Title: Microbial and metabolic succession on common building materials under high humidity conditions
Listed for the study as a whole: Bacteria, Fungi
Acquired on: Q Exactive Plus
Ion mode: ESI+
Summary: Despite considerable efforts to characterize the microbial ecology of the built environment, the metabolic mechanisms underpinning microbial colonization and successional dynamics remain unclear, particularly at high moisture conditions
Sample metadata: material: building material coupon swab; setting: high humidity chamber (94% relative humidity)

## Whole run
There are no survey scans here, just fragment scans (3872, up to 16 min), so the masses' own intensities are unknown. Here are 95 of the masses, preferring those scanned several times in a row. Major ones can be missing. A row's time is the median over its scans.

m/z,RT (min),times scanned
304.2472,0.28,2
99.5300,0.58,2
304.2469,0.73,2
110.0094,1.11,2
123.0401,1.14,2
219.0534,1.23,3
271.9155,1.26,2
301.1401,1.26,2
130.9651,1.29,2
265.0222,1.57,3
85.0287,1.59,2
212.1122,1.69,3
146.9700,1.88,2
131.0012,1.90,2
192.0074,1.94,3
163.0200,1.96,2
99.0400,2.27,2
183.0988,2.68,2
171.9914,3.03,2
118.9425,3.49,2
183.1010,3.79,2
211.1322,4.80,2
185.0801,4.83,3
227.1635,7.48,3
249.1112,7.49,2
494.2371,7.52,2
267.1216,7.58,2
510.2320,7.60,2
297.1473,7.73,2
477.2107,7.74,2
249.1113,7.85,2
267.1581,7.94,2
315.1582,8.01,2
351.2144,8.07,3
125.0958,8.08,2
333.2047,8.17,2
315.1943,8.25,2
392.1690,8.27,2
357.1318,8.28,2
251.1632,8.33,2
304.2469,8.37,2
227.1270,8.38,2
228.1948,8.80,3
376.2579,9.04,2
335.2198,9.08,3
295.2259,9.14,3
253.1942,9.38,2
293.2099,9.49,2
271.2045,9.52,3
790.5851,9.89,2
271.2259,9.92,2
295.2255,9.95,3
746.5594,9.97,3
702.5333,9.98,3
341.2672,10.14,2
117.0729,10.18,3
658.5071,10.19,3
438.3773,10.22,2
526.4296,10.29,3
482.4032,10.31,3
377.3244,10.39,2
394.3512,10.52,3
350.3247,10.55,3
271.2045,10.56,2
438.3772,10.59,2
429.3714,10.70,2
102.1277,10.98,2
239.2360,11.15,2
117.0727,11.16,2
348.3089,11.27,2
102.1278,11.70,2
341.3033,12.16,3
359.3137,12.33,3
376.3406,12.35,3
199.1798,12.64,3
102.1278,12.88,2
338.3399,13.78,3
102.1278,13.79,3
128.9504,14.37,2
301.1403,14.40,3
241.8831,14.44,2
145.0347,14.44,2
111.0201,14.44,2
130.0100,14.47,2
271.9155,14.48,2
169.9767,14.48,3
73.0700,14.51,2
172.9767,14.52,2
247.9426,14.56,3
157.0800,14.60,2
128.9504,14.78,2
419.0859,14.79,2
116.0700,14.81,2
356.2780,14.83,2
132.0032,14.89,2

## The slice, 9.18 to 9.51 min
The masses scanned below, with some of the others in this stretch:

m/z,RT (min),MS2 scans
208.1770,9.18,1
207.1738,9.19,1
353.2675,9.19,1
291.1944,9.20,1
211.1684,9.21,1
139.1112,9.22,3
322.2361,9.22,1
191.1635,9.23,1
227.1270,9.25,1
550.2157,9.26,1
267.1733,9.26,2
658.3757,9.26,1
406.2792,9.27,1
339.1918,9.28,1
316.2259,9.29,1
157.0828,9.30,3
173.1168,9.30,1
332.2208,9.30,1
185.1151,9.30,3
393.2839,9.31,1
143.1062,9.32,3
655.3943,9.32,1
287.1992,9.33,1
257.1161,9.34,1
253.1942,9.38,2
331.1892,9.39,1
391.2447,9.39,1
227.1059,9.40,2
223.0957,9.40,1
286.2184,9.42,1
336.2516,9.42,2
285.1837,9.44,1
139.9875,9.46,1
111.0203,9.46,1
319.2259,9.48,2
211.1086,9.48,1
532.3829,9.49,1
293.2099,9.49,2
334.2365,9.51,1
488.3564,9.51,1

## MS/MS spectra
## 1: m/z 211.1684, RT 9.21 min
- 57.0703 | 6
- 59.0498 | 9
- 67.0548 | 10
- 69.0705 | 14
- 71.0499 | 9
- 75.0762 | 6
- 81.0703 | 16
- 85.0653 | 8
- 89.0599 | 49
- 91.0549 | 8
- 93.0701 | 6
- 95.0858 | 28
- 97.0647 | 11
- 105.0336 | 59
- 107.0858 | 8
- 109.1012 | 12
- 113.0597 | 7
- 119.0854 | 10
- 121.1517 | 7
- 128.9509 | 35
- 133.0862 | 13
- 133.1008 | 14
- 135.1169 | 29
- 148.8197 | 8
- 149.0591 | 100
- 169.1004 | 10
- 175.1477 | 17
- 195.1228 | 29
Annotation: Ion C13H23O2+, likely [M+H]+ of C13H22O2; structure open.

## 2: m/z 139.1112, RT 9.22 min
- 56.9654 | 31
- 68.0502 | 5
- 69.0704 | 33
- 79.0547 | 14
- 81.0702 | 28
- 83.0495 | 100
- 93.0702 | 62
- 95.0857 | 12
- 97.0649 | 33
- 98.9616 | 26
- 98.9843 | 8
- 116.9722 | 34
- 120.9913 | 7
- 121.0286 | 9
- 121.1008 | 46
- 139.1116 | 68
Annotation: Ion formula C9H15O+; adduct and structure open. Confidence 1.00.
Peaks:
- 69.0704: C5H9+ loss of C4H6O
- 79.0547: C6H7+ loss of C3H8O
- 81.0702: C6H9+ loss of C3H6O
- 83.0495: C5H7O+ loss of C4H8
- 93.0702: C7H9+ loss of C2H6O
- 95.0857: C7H11+ loss of C2H4O
- 97.0649: C6H9O+ loss of C3H6
- 121.1008: C9H13+ loss of H2O
- 139.1116: C9H15O+ precursor

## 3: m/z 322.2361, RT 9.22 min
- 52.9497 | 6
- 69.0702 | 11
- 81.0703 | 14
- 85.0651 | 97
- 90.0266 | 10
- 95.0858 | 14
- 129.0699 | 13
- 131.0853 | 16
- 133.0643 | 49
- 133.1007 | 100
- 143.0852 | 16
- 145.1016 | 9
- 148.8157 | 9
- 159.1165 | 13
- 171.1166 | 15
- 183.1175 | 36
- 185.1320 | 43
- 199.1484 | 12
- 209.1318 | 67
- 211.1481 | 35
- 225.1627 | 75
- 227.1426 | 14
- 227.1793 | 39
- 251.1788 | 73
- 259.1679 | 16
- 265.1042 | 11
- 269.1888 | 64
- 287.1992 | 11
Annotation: Tentative composition C19H32NO3+. Confidence 0.73.
Peaks:
- 69.0702: C5H9+
- 81.0703: C6H9+
- 85.0651: C5H9O+
- 95.0858: C7H11+
- 129.0699: C10H9+
- 131.0853: C10H11+
- 133.0643: C9H9O+
- 133.1007: C10H13+
- 143.0852: C11H11+
- 145.1016: C11H13+
- 159.1165: C12H15+
- 171.1166: C13H15+
- 209.1318: C16H17+
- 211.1481: C16H19+
- 225.1627: C17H21+
- 227.1426: C16H19O+
- 227.1793: C17H23+
- 251.1788: C19H23+
- 259.1679: C17H23O2+
- 269.1888: C19H25O+ loss of 2 H2O + NH3
- 287.1992: C19H27O2+ loss of H2O + NH3

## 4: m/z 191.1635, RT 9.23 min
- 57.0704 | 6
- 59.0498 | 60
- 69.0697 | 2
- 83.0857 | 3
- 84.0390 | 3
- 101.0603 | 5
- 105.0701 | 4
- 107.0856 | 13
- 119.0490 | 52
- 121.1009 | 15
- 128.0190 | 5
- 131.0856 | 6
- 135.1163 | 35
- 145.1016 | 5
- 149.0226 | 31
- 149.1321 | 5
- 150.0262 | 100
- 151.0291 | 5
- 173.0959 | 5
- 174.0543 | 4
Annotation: Tentative composition C10H23O3+. Much of the strong signal is not assigned to this ion.

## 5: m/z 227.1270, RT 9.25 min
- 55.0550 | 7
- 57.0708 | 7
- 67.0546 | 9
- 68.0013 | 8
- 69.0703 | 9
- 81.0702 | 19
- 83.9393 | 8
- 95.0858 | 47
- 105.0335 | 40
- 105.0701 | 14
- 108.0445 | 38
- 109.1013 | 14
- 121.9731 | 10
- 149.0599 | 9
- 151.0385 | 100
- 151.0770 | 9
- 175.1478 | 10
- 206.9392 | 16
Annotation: Tentative composition C12H19O4+. Much of the strong signal is not assigned to this ion.

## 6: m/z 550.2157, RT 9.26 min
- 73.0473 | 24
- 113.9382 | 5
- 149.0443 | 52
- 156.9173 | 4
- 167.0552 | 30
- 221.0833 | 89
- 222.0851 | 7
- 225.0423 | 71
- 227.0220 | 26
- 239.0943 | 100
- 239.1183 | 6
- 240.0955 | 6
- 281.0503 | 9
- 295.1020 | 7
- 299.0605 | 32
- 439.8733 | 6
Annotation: Likely siloxane background ion. Confidence 0.95.

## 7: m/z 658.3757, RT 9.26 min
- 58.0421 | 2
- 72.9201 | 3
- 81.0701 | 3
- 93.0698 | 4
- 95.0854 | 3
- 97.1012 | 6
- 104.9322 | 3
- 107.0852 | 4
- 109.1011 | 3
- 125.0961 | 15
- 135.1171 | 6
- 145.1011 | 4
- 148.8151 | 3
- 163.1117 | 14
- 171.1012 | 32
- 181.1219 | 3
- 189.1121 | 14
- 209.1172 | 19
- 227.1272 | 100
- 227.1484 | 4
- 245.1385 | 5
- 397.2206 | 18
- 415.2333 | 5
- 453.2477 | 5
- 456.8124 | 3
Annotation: Ion C33H56NO12+, likely [M+NH4]+ of C33H52O12; structure open. Confidence 0.75.
Peaks:
- 97.1012: C7H13+
- 107.0852: C8H11+
- 125.0961: C8H13O+
- 135.1171: C10H15+
- 163.1117: C11H15O+
- 171.1012: C9H15O3+
- 189.1121: C9H17O4+
- 209.1172: C12H17O3+
- 227.1272: C12H19O4+
- 245.1385: C12H21O5+
- 397.2206: C21H33O7+
- 415.2333: C21H35O8+
- 453.2477: C24H37O8+

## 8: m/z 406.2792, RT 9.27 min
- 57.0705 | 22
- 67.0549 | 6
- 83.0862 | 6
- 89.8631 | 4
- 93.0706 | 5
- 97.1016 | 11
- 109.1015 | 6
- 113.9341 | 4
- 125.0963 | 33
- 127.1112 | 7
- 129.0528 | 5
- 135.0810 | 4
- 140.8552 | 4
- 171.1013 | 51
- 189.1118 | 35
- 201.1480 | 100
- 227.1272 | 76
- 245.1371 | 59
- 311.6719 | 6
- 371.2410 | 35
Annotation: Tentative composition C20H40NO7+.
Peaks:
- 57.0705: C4H9+
- 67.0549: C5H7+
- 83.0862: C6H11+
- 93.0706: C7H9+
- 97.1016: C7H13+
- 109.1015: C8H13+
- 125.0963: C8H13O+
- 127.1112: C8H15O+
- 135.0810: C9H11O+
- 171.1013: C9H15O3+
- 189.1118: C9H17O4+
- 201.1480: C11H21O3+
- 245.1371: C12H21O5+
- 371.2410: C20H35O6+ loss of H2O + NH3

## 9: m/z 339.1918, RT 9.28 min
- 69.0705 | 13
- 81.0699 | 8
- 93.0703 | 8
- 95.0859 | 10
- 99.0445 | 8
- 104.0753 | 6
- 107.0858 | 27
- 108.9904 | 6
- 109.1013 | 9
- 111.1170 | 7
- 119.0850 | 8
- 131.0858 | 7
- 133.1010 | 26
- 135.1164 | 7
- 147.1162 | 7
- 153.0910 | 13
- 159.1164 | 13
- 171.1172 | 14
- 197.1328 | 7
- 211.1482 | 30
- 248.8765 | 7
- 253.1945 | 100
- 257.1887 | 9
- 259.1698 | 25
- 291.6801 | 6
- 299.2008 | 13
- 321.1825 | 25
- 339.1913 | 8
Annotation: Tentative composition C20H28NaO3+. Confidence 0.70.
Peaks:
- 69.0705: C5H9+
- 81.0699: C6H9+
- 93.0703: C7H9+
- 95.0859: C7H11+
- 99.0445: C5H7O2+
- 107.0858: C8H11+
- 108.9904: C3H2NaO3+
- 109.1013: C8H13+
- 111.1170: C8H15+
- 119.0850: C9H11+
- 131.0858: C10H11+
- 133.1010: C10H13+
- 135.1164: C10H15+
- 147.1162: C11H15+
- 153.0910: C9H13O2+
- 159.1164: C12H15+
- 171.1172: C13H15+
- 197.1328: C15H17+
- 211.1482: C16H19+
- 253.1945: C19H25+ loss of CH3NaO3
- 257.1887: C18H25O+ loss of C2H3NaO2
- 259.1698: C17H23O2+ loss of C3H5NaO
- 299.2008: C20H27O2+ loss of HNaO
- 321.1825: C20H26NaO2+ loss of H2O
- 339.1913: C20H28NaO3+ precursor
Structure candidates for C20H28O3 [M+Na]+, most likely first:
- CC(C)c1ccc2c(c1)C(O)CC1C(C)(C(=O)O)CCCC21C, p=11%
- something else, p=89%

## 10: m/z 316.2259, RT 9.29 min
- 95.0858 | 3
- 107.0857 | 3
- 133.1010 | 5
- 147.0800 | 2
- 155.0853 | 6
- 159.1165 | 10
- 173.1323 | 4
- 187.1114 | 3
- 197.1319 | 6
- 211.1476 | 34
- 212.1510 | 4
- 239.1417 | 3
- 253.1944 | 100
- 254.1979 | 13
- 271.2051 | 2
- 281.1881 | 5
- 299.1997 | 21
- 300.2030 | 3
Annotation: Ion formula C20H30NO2+; adduct and structure open. Confidence 1.00.
Peaks:
- 133.1010: C10H13+
- 155.0853: C12H11+
- 159.1165: C12H15+
- 197.1319: C15H17+
- 211.1476: C16H19+
- 253.1944: C19H25+ loss of CH5NO2
- 299.1997: C20H27O2+ loss of NH3

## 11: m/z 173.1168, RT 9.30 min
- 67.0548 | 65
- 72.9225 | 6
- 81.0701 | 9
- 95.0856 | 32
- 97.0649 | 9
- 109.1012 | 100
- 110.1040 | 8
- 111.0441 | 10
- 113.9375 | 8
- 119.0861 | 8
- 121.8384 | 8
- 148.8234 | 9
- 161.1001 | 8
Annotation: Ion C9H17O3+, likely [M+H]+ of C9H16O3; structure open. Confidence 0.95.
Peaks:
- 67.0548: C5H7+
- 81.0701: C6H9+ loss of C3H8O3
- 95.0856: C7H11+ loss of C2H6O3
- 97.0649: C6H9O+ loss of C3H8O2
- 109.1012: C8H13+ loss of CH2O2 + H2O
- 111.0441: C6H7O2+
- 119.0861: C9H11+ loss of 3 H2O
Structure candidates for C9H16O3 [M+H]+, most likely first:
- FA 9:1+1O, O=CCCCCCCCC(=O)O, p=7%
- 8-oxo-nonanoic acid, CC(=O)CCCCCCC(=O)O, p=5%
- something else, p=88%

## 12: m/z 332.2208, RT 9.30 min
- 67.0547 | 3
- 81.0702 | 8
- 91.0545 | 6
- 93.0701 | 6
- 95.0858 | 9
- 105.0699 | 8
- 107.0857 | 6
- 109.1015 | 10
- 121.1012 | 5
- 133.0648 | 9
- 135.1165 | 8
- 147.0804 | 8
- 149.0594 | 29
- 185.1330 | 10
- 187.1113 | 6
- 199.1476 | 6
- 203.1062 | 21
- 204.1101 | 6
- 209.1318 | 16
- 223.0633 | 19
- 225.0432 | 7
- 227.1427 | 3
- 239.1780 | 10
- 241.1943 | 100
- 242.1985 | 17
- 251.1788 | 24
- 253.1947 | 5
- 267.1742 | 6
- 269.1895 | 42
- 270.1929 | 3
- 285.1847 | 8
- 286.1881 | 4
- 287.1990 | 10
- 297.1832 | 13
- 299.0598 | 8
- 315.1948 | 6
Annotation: Ion C20H30NO3+, likely [M+NH4]+ of C20H26O3; structure open. Confidence 0.97. Likely class: Prenol lipids.
Peaks:
- 81.0702: C6H9+
- 91.0545: C7H7+
- 93.0701: C7H9+
- 95.0858: C7H11+
- 105.0699: C8H9+
- 107.0857: C8H11+
- 109.1015: C8H13+
- 121.1012: C9H13+
- 133.0648: C9H9O+
- 135.1165: C10H15+
- 147.0804: C10H11O+
- 149.0594: C9H9O2+
- 185.1330: C14H17+
- 187.1113: C13H15O+
- 199.1476: C15H19+
- 203.1062: C13H15O2+
- 241.1943: C18H25+ loss of C2H5NO3
- 251.1788: C19H23+
- 253.1947: C19H25+ loss of CH5NO3
- 267.1742: C19H23O+
- 269.1895: C19H25O+ loss of CH5NO2
- 285.1847: C19H25O2+ loss of CH5NO
- 287.1990: C19H27O2+ loss of CH3NO
- 297.1832: C20H25O2+ loss of H2O + NH3
- 315.1948: C20H27O3+ loss of NH3
Structure candidates for C20H26O3 [M+NH4]+, most likely first:
- CC(C)c1ccc2c(c1)C(=O)C(O)C1C(C)(C=O)CCCC21C, p=8%
- CC(C)c1ccc2c(c1)C(=O)CC1C(C)(OC=O)CCCC21C, p=6%
- CC(C)c1ccc2c(c1)C(=O)CC1C(C)(C(=O)O)CCCC21C, p=5%
- something else, p=81%

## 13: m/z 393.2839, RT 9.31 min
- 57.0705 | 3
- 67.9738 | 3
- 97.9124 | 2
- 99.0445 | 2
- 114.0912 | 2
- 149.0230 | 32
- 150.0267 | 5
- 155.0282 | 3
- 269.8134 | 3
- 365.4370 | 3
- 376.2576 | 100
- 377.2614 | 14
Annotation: Tentative composition C21H37N4O3+. Confidence 0.64.
Peaks:
- 149.0230: C8H5O3+
- 376.2576: C21H34N3O3+ loss of NH3
Structure candidates for C21H33N3O3 [M+NH4]+, most likely first:
- CC(C)(C)C(=O)Nc1cc(NC(=O)C(C)(C)C)cc(NC(=O)C(C)(C)C)c1, p=25%
- something else, p=75%

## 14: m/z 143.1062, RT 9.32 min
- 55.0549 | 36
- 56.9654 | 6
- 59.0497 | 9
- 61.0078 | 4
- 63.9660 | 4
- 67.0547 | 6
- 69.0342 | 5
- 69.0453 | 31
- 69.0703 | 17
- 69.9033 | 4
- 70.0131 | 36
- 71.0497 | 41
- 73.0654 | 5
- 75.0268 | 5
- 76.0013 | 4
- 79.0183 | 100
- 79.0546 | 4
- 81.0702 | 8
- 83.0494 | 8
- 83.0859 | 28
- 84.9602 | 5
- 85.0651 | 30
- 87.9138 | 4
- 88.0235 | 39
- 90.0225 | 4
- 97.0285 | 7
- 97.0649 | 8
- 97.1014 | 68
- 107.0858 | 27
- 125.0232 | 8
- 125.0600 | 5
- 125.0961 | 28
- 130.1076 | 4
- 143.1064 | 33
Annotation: Ion C8H15O2+, likely [M+H]+ of C8H14O2; structure open. Confidence 0.83.
Peaks:
- 55.0549: C4H7+ loss of C4H8O2
- 59.0497: C3H7O+ loss of C5H8O
- 67.0547: C5H7+ loss of C3H8O2
- 69.0342: C4H5O+ loss of C4H10O
- 69.0703: C5H9+ loss of C3H6O2
- 71.0497: C4H7O+ loss of C4H8O
- 73.0654: C4H9O+ loss of C4H6O
- 79.0546: C6H7+
- 81.0702: C6H9+ loss of C2H6O2
- 83.0494: C5H7O+ loss of C3H8O
- 83.0859: C6H11+ loss of C2H4O2
- 85.0651: C5H9O+ loss of C3H6O
- 97.0649: C6H9O+ loss of C2H6O
- 97.1014: C7H13+ loss of CH2O2
- 107.0858: C8H11+ loss of 2 H2O
- 125.0961: C8H13O+ loss of H2O
- 143.1064: C8H15O2+ precursor

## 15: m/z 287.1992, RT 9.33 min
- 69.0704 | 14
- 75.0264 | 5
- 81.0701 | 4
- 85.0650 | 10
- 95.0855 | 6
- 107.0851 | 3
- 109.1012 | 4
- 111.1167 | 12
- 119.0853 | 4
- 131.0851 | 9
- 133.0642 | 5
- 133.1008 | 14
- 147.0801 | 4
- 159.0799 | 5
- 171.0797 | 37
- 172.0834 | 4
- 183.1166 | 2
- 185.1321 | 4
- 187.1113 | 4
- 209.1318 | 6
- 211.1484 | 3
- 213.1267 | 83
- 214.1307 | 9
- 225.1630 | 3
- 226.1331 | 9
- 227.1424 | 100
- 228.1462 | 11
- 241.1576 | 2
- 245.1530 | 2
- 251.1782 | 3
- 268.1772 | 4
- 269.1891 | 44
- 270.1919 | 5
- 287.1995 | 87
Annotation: Ion formula C19H27O2+; adduct and structure open. Confidence 1.00.
Peaks:
- 69.0704: C5H9+
- 85.0650: C5H9O+
- 95.0855: C7H11+
- 109.1012: C8H13+
- 111.1167: C8H15+
- 131.0851: C10H11+
- 133.0642: C9H9O+
- 133.1008: C10H13+
- 159.0799: C11H11O+
- 171.0797: C12H11O+
- 185.1321: C14H17+
- 187.1113: C13H15O+
- 209.1318: C16H17+
- 213.1267: C15H17O+ loss of C4H10O
- 227.1424: C16H19O+ loss of C3H8O
- 269.1891: C19H25O+ loss of H2O
- 287.1995: C19H27O2+ precursor

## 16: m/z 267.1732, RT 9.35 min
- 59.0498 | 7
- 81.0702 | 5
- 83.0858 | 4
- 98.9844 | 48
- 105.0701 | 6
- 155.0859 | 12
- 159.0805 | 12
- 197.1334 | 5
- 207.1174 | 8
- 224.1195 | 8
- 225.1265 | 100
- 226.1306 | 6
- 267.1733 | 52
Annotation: Ion C19H23O+, likely [M+H]+ of C19H22O; structure open. Confidence 0.74.
Peaks:
- 59.0498: C3H7O+
- 81.0702: C6H9+
- 105.0701: C8H9+
- 155.0859: C12H11+
- 159.0805: C11H11O+
- 207.1174: C16H15+ loss of C3H8O
- 225.1265: C16H17O+ loss of C3H6
- 267.1733: C19H23O+ precursor

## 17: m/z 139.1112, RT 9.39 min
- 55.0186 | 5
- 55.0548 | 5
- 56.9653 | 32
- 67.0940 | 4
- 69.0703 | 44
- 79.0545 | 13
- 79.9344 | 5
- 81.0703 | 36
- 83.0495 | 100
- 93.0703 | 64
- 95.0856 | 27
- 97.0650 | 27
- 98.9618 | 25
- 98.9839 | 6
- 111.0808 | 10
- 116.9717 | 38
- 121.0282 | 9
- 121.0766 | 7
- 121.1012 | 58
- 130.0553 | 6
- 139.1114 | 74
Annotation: Ion formula C9H15O+; adduct and structure open. Confidence 1.00.
Peaks:
- 55.0186: C3H3O+ loss of C6H12
- 55.0548: C4H7+ loss of C5H8O
- 69.0703: C5H9+ loss of C4H6O
- 79.0545: C6H7+ loss of C3H8O
- 81.0703: C6H9+ loss of C3H6O
- 83.0495: C5H7O+ loss of C4H8
- 93.0703: C7H9+ loss of C2H6O
- 95.0856: C7H11+ loss of C2H4O
- 97.0650: C6H9O+ loss of C3H6
- 111.0808: C7H11O+ loss of C2H4
- 121.1012: C9H13+ loss of H2O
- 139.1114: C9H15O+ precursor
Structure candidates for C9H14O [M+H]+, most likely first:
- 2,4-Nonadienal, CCCCC=CC=CC=O, p=15%
- Isophorone, CC1=CC(=O)CC(C)(C)C1, p=10%
- CC(C)C1C=CC(=O)CC1, p=4%
- something else, p=71%

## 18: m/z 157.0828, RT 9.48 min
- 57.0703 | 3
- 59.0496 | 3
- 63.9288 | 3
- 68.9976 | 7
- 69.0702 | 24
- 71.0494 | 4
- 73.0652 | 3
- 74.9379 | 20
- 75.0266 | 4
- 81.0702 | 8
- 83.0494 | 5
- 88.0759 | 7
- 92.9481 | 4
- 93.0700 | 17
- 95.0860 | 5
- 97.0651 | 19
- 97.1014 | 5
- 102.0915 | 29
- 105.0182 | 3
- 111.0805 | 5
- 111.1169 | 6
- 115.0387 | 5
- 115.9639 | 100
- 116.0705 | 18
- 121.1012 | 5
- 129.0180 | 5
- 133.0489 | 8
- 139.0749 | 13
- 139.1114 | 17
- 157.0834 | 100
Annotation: Tentative composition C6H14NaO3+. Another ion of the same compound would help confirm this. Much of the strong signal is not assigned to this ion.

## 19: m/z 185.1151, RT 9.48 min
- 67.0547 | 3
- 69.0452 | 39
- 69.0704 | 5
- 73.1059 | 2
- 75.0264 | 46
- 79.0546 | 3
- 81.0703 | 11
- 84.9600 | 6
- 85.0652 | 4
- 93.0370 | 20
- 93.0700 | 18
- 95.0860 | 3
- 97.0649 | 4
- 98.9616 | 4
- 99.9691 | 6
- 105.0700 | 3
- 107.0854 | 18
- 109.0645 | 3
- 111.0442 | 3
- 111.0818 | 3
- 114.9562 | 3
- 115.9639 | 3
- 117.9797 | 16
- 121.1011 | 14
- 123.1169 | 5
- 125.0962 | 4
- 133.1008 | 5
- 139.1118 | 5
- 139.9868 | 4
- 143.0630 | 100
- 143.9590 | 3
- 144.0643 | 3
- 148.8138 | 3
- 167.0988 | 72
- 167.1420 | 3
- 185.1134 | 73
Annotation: By mass alone: 121.1011 C9H13+.

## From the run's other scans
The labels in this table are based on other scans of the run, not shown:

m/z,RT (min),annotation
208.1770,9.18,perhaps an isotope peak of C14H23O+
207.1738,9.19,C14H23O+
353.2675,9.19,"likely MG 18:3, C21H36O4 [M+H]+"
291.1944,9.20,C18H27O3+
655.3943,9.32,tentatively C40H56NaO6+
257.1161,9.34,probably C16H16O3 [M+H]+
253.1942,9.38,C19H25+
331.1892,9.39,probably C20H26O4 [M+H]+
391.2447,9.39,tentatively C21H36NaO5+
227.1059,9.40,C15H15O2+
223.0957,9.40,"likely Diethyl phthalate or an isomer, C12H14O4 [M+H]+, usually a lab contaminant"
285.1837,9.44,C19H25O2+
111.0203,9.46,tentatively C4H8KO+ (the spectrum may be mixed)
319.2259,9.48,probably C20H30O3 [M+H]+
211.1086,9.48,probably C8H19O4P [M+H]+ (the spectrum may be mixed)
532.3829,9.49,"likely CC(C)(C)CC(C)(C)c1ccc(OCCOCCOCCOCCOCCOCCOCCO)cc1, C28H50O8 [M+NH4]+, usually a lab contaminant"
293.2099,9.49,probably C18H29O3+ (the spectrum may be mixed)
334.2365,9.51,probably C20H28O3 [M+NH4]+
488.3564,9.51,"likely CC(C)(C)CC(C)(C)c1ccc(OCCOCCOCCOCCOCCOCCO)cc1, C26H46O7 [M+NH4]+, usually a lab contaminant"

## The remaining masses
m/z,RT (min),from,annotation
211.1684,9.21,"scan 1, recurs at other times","probably C13H22O2 [M+H]+ (perhaps background, or a peak's tail)"
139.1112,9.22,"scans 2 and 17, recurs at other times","C9H15O+ (perhaps background, or a peak's tail)"
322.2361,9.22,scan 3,tentatively C19H32NO3+
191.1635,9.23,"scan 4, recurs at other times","tentatively C10H23O3+ (the spectrum may be mixed) (perhaps background, or a peak's tail)"
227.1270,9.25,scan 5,tentatively C12H19O4+ (the spectrum may be mixed)
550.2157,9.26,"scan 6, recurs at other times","probably a siloxane background ion (perhaps background, or a peak's tail)"
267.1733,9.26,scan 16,probably C19H22O [M+H]+
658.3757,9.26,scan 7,probably C33H52O12 [M+NH4]+
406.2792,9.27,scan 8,tentatively C20H40NO7+
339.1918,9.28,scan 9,tentatively C20H28NaO3+
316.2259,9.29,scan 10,C20H30NO2+
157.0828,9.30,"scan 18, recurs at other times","tentatively C6H14NaO3+ (the spectrum may be mixed) (perhaps background, or a peak's tail)"
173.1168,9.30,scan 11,probably C9H16O3 [M+H]+
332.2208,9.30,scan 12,probably C20H26O3 [M+NH4]+
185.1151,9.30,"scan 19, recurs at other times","unknown (perhaps background, or a peak's tail)"
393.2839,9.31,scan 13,tentatively C21H37N4O3+
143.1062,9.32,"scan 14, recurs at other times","probably C8H14O2 [M+H]+ (perhaps background, or a peak's tail)"
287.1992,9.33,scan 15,C19H27O2+
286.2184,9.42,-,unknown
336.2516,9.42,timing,probably [M+NH4]+ of the molecule that gives 319.2259 (C20H30O3)
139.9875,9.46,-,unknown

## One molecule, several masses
- At 9.48 min, 2 masses probably come from one molecule, C20H30O3: 319.2259 [M+H]+ and 336.2516 [M+NH4]+.